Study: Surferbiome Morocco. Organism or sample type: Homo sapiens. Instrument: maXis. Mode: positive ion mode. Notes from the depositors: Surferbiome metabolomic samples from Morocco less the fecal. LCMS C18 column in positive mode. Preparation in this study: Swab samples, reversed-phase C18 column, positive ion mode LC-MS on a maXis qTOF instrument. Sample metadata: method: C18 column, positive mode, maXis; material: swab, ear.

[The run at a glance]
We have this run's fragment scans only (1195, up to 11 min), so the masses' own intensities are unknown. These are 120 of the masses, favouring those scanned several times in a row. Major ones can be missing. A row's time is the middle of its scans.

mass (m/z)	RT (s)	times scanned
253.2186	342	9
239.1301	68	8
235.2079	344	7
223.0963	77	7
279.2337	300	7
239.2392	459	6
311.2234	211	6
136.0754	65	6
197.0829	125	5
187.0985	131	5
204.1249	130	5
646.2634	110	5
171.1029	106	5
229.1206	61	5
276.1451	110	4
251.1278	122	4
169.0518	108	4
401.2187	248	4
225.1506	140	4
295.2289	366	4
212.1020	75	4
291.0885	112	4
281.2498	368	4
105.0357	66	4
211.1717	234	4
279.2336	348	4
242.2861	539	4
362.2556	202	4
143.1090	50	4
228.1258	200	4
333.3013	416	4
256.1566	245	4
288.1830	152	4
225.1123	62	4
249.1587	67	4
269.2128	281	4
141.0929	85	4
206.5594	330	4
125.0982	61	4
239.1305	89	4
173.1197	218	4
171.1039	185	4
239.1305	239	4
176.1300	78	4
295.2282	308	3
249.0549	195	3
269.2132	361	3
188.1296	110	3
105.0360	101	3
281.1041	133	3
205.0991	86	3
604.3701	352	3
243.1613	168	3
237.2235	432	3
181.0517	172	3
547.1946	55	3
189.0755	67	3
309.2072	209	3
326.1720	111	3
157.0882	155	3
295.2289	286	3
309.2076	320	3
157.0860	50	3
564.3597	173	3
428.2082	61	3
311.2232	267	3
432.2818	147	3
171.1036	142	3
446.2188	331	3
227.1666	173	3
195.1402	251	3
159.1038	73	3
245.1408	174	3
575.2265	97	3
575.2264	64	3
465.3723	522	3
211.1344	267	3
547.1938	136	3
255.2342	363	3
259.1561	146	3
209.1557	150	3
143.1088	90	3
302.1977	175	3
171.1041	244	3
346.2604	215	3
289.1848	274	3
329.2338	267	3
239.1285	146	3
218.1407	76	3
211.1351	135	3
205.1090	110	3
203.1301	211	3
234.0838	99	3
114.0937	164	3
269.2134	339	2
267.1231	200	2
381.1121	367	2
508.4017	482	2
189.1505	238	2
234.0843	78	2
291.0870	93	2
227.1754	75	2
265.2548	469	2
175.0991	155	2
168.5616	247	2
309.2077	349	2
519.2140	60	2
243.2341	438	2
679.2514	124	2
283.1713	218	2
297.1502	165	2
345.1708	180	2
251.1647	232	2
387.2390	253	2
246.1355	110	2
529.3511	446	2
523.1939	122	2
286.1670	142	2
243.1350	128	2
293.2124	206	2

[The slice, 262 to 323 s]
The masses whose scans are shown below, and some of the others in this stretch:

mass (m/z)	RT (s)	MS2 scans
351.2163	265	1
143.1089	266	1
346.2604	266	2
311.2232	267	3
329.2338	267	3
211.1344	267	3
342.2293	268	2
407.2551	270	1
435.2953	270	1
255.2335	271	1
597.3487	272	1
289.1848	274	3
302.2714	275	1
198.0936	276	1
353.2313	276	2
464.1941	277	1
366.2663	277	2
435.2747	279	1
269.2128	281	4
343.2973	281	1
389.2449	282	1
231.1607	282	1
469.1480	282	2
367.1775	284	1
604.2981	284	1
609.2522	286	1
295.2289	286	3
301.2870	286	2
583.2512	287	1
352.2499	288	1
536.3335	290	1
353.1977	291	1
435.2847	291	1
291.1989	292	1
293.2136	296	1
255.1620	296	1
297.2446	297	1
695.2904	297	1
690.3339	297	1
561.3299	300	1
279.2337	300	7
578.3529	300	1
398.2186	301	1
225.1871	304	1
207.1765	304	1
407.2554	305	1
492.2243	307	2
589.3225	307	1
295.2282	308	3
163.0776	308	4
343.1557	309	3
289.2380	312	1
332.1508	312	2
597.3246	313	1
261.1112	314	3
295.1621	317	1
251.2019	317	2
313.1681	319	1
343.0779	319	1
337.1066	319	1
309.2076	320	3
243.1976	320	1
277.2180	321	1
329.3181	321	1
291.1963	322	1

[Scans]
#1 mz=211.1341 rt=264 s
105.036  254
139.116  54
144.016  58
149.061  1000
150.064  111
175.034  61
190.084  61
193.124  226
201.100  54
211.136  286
Composition C12H19O3+; not identified further.
Annotated peaks:
  105.036 C7H5O+
  149.061 C9H9O2+
  193.124 C12H17O2+ (H2O lost)
  211.136 C12H19O3+ (precursor)

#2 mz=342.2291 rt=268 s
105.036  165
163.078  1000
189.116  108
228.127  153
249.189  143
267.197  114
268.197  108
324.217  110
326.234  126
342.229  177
Ion formula probably C18H32NO5+.
Annotated peaks:
  105.036 C7H5O+
  163.078 C10H11O2+
  228.127 C11H18NO4+ (C7H14O lost)
  249.189 C16H25O2+ (C2H7NO3 lost)
  267.197 C16H27O3+ (C2H5NO2 lost)
  324.217 C18H30NO4+ (H2O lost)
  342.229 C18H32NO5+ (precursor)

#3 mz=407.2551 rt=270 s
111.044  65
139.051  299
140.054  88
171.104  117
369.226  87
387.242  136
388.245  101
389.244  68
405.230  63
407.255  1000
Precursor loses H2O to 389.244.

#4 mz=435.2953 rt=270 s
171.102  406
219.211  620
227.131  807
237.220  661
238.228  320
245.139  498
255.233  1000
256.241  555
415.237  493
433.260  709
Precursor loses C6H12O6 to 255.233.

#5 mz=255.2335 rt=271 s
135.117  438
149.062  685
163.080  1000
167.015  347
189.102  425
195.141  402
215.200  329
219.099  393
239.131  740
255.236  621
Ion formula probably C16H31O2+. Some main peaks are unassigned, so the spectrum may be mixed.

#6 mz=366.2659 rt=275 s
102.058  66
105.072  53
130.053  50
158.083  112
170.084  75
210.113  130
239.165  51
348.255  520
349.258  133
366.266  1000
Ion formula probably C21H36NO4+.
Annotated peaks:
  102.058 C4H8NO2+
  105.072 C8H9+
  158.083 C7H12NO3+
  170.084 C8H12NO3+ (C13H24O lost)
  210.113 C11H16NO3+ (C10H20O lost)
  239.165 C14H23O3+ (C7H13NO lost)
  348.255 C21H34NO3+ (H2O lost)
  366.266 C21H36NO4+ (precursor)

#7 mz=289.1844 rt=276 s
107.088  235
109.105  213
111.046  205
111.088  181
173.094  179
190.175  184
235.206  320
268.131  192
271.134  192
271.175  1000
Precursor loses H2O to 271.175. By mass alone: 107.088 C8H11+.

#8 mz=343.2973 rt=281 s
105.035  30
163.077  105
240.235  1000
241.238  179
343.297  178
Composition C19H39N2O3+; not identified further. Class: Carboxylic acids and derivatives.
Annotated peaks:
  163.077 C10H11O2+
  240.235 C15H30NO+ (C4H9NO2 lost)
  343.297 C19H39N2O3+ (precursor)

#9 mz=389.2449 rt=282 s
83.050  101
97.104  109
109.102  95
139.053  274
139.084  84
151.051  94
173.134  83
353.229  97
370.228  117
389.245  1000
By mass alone: 173.134 C13H17+.

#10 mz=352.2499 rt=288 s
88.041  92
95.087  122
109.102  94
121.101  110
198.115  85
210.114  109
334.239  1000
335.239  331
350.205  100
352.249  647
Ion formula probably C20H34NO4+.
Annotated peaks:
  88.041 C3H6NO2+
  95.087 C7H11+
  109.102 C8H13+
  121.101 C9H13+
  198.115 C10H16NO3+ (C10H18O lost)
  210.114 C11H16NO3+ (C9H18O lost)
  334.239 C20H32NO3+ (H2O lost)
  352.249 C20H34NO4+ (precursor)

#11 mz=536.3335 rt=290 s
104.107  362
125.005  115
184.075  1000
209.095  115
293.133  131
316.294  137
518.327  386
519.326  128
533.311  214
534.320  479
Precursor loses H2O to 518.327. By mass alone: 104.107 C5H14NO+. Commonly read as 104.107 (choline), though other structures fit.

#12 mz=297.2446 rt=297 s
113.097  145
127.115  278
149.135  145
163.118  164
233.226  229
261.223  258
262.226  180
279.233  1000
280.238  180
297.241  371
Composition C18H33O3+; not identified further.
Annotated peaks:
  113.097 C7H13O+ (C11H20O2 lost)
  127.115 C8H15O+ (C10H18O2 lost)
  149.135 C11H17+ (C7H16O3 lost)
  261.223 C18H29O+ (2 H2O lost)
  279.233 C18H31O2+ (H2O lost)

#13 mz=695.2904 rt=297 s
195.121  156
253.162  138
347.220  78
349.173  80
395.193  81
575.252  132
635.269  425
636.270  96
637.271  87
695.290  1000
Precursor loses C2H4O2 to 635.269.

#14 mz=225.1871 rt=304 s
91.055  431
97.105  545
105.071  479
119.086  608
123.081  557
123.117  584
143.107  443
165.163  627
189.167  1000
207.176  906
Composition C14H25O2+; not identified further.

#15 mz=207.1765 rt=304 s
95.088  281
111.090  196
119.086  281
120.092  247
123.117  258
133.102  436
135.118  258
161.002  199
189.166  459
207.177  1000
Composition C14H23O+; not identified further.

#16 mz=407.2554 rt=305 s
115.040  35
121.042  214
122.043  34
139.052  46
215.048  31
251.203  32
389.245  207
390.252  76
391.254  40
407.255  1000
Precursor loses H2O to 389.245.

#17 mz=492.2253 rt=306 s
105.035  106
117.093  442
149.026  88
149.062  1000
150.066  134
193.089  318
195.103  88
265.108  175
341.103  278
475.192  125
Formula candidates: C26H35KN3O4+ 0.50. The first would be C26H35N3O4 as [M+K]+. Under C26H35KN3O4+: assigned ions: 195.103 C11H15O3+, 193.089 C11H13O3+, 149.062 C9H9O2+, 149.026 C8H5O3+, 117.093 C6H13O2+, 105.035 C7H5O+.

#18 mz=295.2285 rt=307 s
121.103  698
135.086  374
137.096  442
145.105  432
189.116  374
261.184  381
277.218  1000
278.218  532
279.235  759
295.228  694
Composition C18H31O3+; not identified further.

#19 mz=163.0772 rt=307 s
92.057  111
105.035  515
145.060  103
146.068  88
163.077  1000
Ion formula probably C10H11O2+. May be an in-source fragment.
Annotated peaks:
  105.035 C7H5O+ (C3H6O lost)
  163.077 C10H11O2+ (precursor)

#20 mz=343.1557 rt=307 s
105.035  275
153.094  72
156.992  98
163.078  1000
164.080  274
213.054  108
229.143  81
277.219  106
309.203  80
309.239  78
Likely Di(propylene glycol) dibenzoate, CC(COCC(C)OC(=O)c1ccccc1)OC(=O)c1ccccc1 or a close isomer (C20H22O5, [M+H]+).
Annotated peaks:
  105.035 C7H5O+
  153.094 C9H13O2+ (C11H10O3 lost)
  163.078 C10H11O2+ (C10H12O3 lost)
Ranked candidates for C20H22O5 [M+H]+:
  0.43 Di(propylene glycol) dibenzoate, CC(COCC(C)OC(=O)c1ccccc1)OC(=O)c1ccccc1
  0.06 2-(2-benzoyloxypropoxy)propyl benzoate, CC(COC(=O)c1ccccc1)OCC(C)OC(=O)c1ccccc1
  0.05 3-(3-benzoyloxypropoxy)propyl benzoate, O=C(OCCCOCCCOC(=O)c1ccccc1)c1ccccc1
  0.46 not listed

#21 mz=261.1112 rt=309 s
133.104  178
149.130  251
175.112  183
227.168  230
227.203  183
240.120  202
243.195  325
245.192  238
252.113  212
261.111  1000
Composition C13H18NaO4+; not identified further. Another ion of the same compound would help confirm this. Some main peaks are unassigned, so the spectrum may be mixed.

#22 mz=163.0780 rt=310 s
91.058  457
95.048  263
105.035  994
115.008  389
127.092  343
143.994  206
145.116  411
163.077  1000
Composition C10H11O2+; not identified further. A better scan would help confirm this.

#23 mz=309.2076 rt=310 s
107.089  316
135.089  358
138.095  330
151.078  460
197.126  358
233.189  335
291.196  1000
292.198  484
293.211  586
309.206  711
Ion formula probably C18H29O4+. Some main peaks are unassigned, so the spectrum may be mixed.

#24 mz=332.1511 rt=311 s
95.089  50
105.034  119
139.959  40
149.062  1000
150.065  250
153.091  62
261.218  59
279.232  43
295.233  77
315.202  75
Ion formula probably C18H22NO5+.
Annotated peaks:
  105.034 C7H5O+
  149.062 C9H9O2+ (C9H13NO3 lost)
  153.091 C9H13O2+ (C9H9NO3 lost)

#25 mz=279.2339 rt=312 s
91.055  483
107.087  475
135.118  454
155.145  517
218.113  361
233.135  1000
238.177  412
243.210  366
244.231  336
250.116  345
No confident match or formula.

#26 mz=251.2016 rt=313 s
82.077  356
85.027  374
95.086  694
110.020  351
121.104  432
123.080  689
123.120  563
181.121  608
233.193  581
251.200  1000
Ion formula probably C16H27O2+.

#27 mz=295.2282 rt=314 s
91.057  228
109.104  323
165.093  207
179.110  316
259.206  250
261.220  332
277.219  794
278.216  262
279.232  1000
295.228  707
Composition C18H31O3+; not identified further.

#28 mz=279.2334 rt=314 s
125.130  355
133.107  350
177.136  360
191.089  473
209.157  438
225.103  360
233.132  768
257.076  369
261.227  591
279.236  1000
Ion formula probably C18H31O2+. A better scan would help confirm this. Some main peaks are unassigned, so the spectrum may be mixed.

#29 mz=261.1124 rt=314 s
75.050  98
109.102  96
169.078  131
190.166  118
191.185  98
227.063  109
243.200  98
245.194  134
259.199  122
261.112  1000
Ion formula probably C13H18NaO4+. Another ion of the same compound would help confirm this.

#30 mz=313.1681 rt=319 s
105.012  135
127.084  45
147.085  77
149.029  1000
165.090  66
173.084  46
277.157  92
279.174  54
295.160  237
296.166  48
Formula candidates: C15H26N2O3P+ 0.41. Precursor loses H2O to 295.160.

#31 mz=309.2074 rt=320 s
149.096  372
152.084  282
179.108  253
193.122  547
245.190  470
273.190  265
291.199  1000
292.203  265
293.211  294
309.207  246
Composition C18H29O4+; not identified further.
Annotated peaks:
  149.096 C10H13O+ (C8H16O3 lost)
  179.108 C11H15O2+ (C7H14O2 lost)
  193.122 C12H17O2+ (C6H12O2 lost)
  245.190 C17H25O+ (CH2O2 + H2O lost)
  273.190 C18H25O2+ (2 H2O lost)
  291.199 C18H27O3+ (H2O lost)
  309.207 C18H29O4+ (precursor)

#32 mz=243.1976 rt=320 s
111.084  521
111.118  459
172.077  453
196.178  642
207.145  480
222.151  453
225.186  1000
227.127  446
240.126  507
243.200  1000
Ion formula probably C14H27O3+. Some main peaks are unassigned, so the spectrum may be mixed.

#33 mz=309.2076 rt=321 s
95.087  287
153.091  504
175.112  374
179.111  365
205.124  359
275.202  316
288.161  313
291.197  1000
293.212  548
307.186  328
Ion formula probably C18H29O4+.

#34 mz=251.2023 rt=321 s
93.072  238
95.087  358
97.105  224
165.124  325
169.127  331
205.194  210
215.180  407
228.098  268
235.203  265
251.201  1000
Ion formula probably C16H27O2+. Some main peaks are unassigned, so the spectrum may be mixed.

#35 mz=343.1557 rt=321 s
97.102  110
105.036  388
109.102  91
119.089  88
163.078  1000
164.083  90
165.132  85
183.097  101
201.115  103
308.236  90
Likely Di(propylene glycol) dibenzoate, CC(COCC(C)OC(=O)c1ccccc1)OC(=O)c1ccccc1 or a close isomer (C20H22O5, [M+H]+). Class: Benzene and substituted derivatives.
Annotated peaks:
  97.102 C7H13+
  105.036 C7H5O+
  109.102 C8H13+
  163.078 C10H11O2+ (C10H12O3 lost)
  201.115 C10H17O4+ (C10H6O lost)
Ranked candidates for C20H22O5 [M+H]+:
  0.43 Di(propylene glycol) dibenzoate, CC(COCC(C)OC(=O)c1ccccc1)OC(=O)c1ccccc1
  0.06 3-(3-benzoyloxypropoxy)propyl benzoate, O=C(OCCCOCCCOC(=O)c1ccccc1)c1ccccc1
  0.05 2-(2-benzoyloxypropoxy)propyl benzoate, CC(COC(=O)c1ccccc1)OCC(C)OC(=O)c1ccccc1
  0.46 not listed

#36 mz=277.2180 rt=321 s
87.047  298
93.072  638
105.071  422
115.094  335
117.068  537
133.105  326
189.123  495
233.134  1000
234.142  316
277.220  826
Ion formula probably C18H29O2+. A better scan would help confirm this. Some main peaks are unassigned, so the spectrum may be mixed.

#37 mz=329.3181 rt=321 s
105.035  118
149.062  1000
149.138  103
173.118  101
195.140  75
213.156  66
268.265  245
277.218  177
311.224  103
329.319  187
Formula candidates: C19H41N2O2+ 0.10.

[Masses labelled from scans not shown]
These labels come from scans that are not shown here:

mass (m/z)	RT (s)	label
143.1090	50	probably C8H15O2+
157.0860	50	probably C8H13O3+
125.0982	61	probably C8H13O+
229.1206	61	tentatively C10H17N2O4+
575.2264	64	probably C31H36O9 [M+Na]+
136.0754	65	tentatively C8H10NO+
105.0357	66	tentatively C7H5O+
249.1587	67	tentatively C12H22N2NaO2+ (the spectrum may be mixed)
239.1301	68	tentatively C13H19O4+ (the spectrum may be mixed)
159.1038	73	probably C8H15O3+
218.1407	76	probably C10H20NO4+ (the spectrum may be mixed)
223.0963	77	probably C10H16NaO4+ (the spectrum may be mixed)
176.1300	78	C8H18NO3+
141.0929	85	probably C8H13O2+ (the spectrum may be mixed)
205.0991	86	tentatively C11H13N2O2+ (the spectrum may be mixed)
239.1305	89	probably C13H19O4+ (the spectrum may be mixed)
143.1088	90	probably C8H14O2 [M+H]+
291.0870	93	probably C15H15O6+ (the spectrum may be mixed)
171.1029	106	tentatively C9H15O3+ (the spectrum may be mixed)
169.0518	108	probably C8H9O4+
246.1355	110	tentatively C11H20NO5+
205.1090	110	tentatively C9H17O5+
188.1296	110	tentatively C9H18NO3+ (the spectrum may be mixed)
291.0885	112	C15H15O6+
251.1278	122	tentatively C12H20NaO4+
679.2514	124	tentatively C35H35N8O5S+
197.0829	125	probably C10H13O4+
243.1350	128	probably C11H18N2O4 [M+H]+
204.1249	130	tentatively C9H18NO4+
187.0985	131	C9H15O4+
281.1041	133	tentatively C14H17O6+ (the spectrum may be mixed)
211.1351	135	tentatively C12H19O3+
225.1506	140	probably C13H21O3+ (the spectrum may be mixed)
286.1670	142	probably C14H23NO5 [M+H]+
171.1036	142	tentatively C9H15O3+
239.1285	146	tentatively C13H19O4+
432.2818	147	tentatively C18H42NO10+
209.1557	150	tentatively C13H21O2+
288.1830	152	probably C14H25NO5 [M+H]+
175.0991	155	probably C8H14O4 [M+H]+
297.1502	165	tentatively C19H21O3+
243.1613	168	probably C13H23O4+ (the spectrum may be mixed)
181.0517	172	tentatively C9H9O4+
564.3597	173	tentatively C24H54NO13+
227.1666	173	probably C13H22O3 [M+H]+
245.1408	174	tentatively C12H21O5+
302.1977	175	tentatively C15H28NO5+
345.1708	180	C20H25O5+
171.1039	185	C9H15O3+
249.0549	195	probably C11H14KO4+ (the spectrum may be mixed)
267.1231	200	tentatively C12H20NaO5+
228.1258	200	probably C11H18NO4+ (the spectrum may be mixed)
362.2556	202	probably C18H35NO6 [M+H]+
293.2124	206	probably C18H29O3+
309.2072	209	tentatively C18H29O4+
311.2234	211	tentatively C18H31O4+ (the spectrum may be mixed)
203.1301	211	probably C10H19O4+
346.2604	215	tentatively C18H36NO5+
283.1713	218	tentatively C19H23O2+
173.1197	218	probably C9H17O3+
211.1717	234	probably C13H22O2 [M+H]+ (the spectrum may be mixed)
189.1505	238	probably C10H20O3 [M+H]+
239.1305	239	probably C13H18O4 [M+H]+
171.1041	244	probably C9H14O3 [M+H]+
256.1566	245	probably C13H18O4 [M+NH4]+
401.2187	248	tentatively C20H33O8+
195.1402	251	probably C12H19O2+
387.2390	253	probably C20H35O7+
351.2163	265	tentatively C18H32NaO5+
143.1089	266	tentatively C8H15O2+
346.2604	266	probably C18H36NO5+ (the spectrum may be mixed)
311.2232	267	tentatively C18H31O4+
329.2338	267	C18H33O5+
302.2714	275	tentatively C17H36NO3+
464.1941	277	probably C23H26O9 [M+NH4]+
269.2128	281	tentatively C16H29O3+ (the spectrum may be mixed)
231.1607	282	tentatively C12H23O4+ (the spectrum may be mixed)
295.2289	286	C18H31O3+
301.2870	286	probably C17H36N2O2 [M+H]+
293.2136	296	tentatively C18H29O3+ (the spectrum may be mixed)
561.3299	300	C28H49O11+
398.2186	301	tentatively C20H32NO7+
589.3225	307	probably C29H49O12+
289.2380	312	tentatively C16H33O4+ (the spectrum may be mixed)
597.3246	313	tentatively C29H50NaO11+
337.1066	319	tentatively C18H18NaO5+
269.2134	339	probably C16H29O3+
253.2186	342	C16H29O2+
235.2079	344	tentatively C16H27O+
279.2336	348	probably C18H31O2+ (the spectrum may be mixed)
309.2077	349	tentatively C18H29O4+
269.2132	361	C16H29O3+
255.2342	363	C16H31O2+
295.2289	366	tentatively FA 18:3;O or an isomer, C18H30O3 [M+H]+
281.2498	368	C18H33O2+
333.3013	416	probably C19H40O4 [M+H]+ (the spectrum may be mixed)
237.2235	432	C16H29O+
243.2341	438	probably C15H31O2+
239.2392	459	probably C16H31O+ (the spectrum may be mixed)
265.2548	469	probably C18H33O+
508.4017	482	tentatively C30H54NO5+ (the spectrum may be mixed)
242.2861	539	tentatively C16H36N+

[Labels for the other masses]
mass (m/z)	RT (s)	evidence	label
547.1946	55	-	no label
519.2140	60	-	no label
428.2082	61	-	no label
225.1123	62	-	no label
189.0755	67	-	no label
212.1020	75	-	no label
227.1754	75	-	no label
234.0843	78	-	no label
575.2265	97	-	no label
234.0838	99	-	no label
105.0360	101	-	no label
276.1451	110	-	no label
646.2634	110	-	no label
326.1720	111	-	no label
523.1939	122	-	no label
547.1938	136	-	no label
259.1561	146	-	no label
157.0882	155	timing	probably [M+H-H2O]+ of the molecule that gives 175.0991 (C8H14O4)
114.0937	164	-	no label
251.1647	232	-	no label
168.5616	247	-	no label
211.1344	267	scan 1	C12H19O3+
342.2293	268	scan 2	tentatively C18H32NO5+
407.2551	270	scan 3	no label
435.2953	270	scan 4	no label
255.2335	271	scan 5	tentatively C16H31O2+ (the spectrum may be mixed)
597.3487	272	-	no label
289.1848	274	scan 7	no label
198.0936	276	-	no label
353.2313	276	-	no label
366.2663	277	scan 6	tentatively C21H36NO4+
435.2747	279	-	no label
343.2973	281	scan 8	C19H39N2O3+
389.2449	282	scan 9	no label
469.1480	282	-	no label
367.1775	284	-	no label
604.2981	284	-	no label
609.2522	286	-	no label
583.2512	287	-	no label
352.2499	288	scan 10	tentatively C20H34NO4+
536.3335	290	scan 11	no label
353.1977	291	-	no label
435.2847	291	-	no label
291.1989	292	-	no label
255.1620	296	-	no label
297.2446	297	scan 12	C18H33O3+
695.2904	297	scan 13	no label
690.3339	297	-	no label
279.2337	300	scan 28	tentatively C18H31O2+ (the spectrum may be mixed)
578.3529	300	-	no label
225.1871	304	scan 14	probably C14H25O2+
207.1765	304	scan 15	probably C14H23O+
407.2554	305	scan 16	no label
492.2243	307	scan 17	no label
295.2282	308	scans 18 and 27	probably C18H31O3+
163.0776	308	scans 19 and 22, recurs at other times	tentatively C10H11O2+ (perhaps background, or a peak's tail)
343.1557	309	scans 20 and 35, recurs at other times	likely Di(propylene glycol) dibenzoate or an isomer, C20H22O5 [M+H]+, usually a lab contaminant (perhaps background, or a peak's tail)
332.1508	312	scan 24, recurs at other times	tentatively C18H22NO5+ (perhaps background, or a peak's tail)
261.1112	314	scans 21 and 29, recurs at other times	probably C13H18NaO4+ (the spectrum may be mixed) (perhaps background, or a peak's tail)
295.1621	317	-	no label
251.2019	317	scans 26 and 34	tentatively C16H27O2+
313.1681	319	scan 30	no label
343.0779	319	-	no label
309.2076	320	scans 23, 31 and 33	tentatively C18H29O4+ (the spectrum may be mixed)
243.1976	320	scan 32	tentatively C14H27O3+ (the spectrum may be mixed)
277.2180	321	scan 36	tentatively C18H29O2+ (the spectrum may be mixed)
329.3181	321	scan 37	no label
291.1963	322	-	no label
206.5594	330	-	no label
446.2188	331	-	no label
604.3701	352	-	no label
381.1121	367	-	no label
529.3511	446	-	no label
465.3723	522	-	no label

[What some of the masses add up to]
- At 155 s, 2 masses probably come from one molecule, C8H14O4: 175.0991 [M+H]+ and 157.0882 [M+H-H2O]+.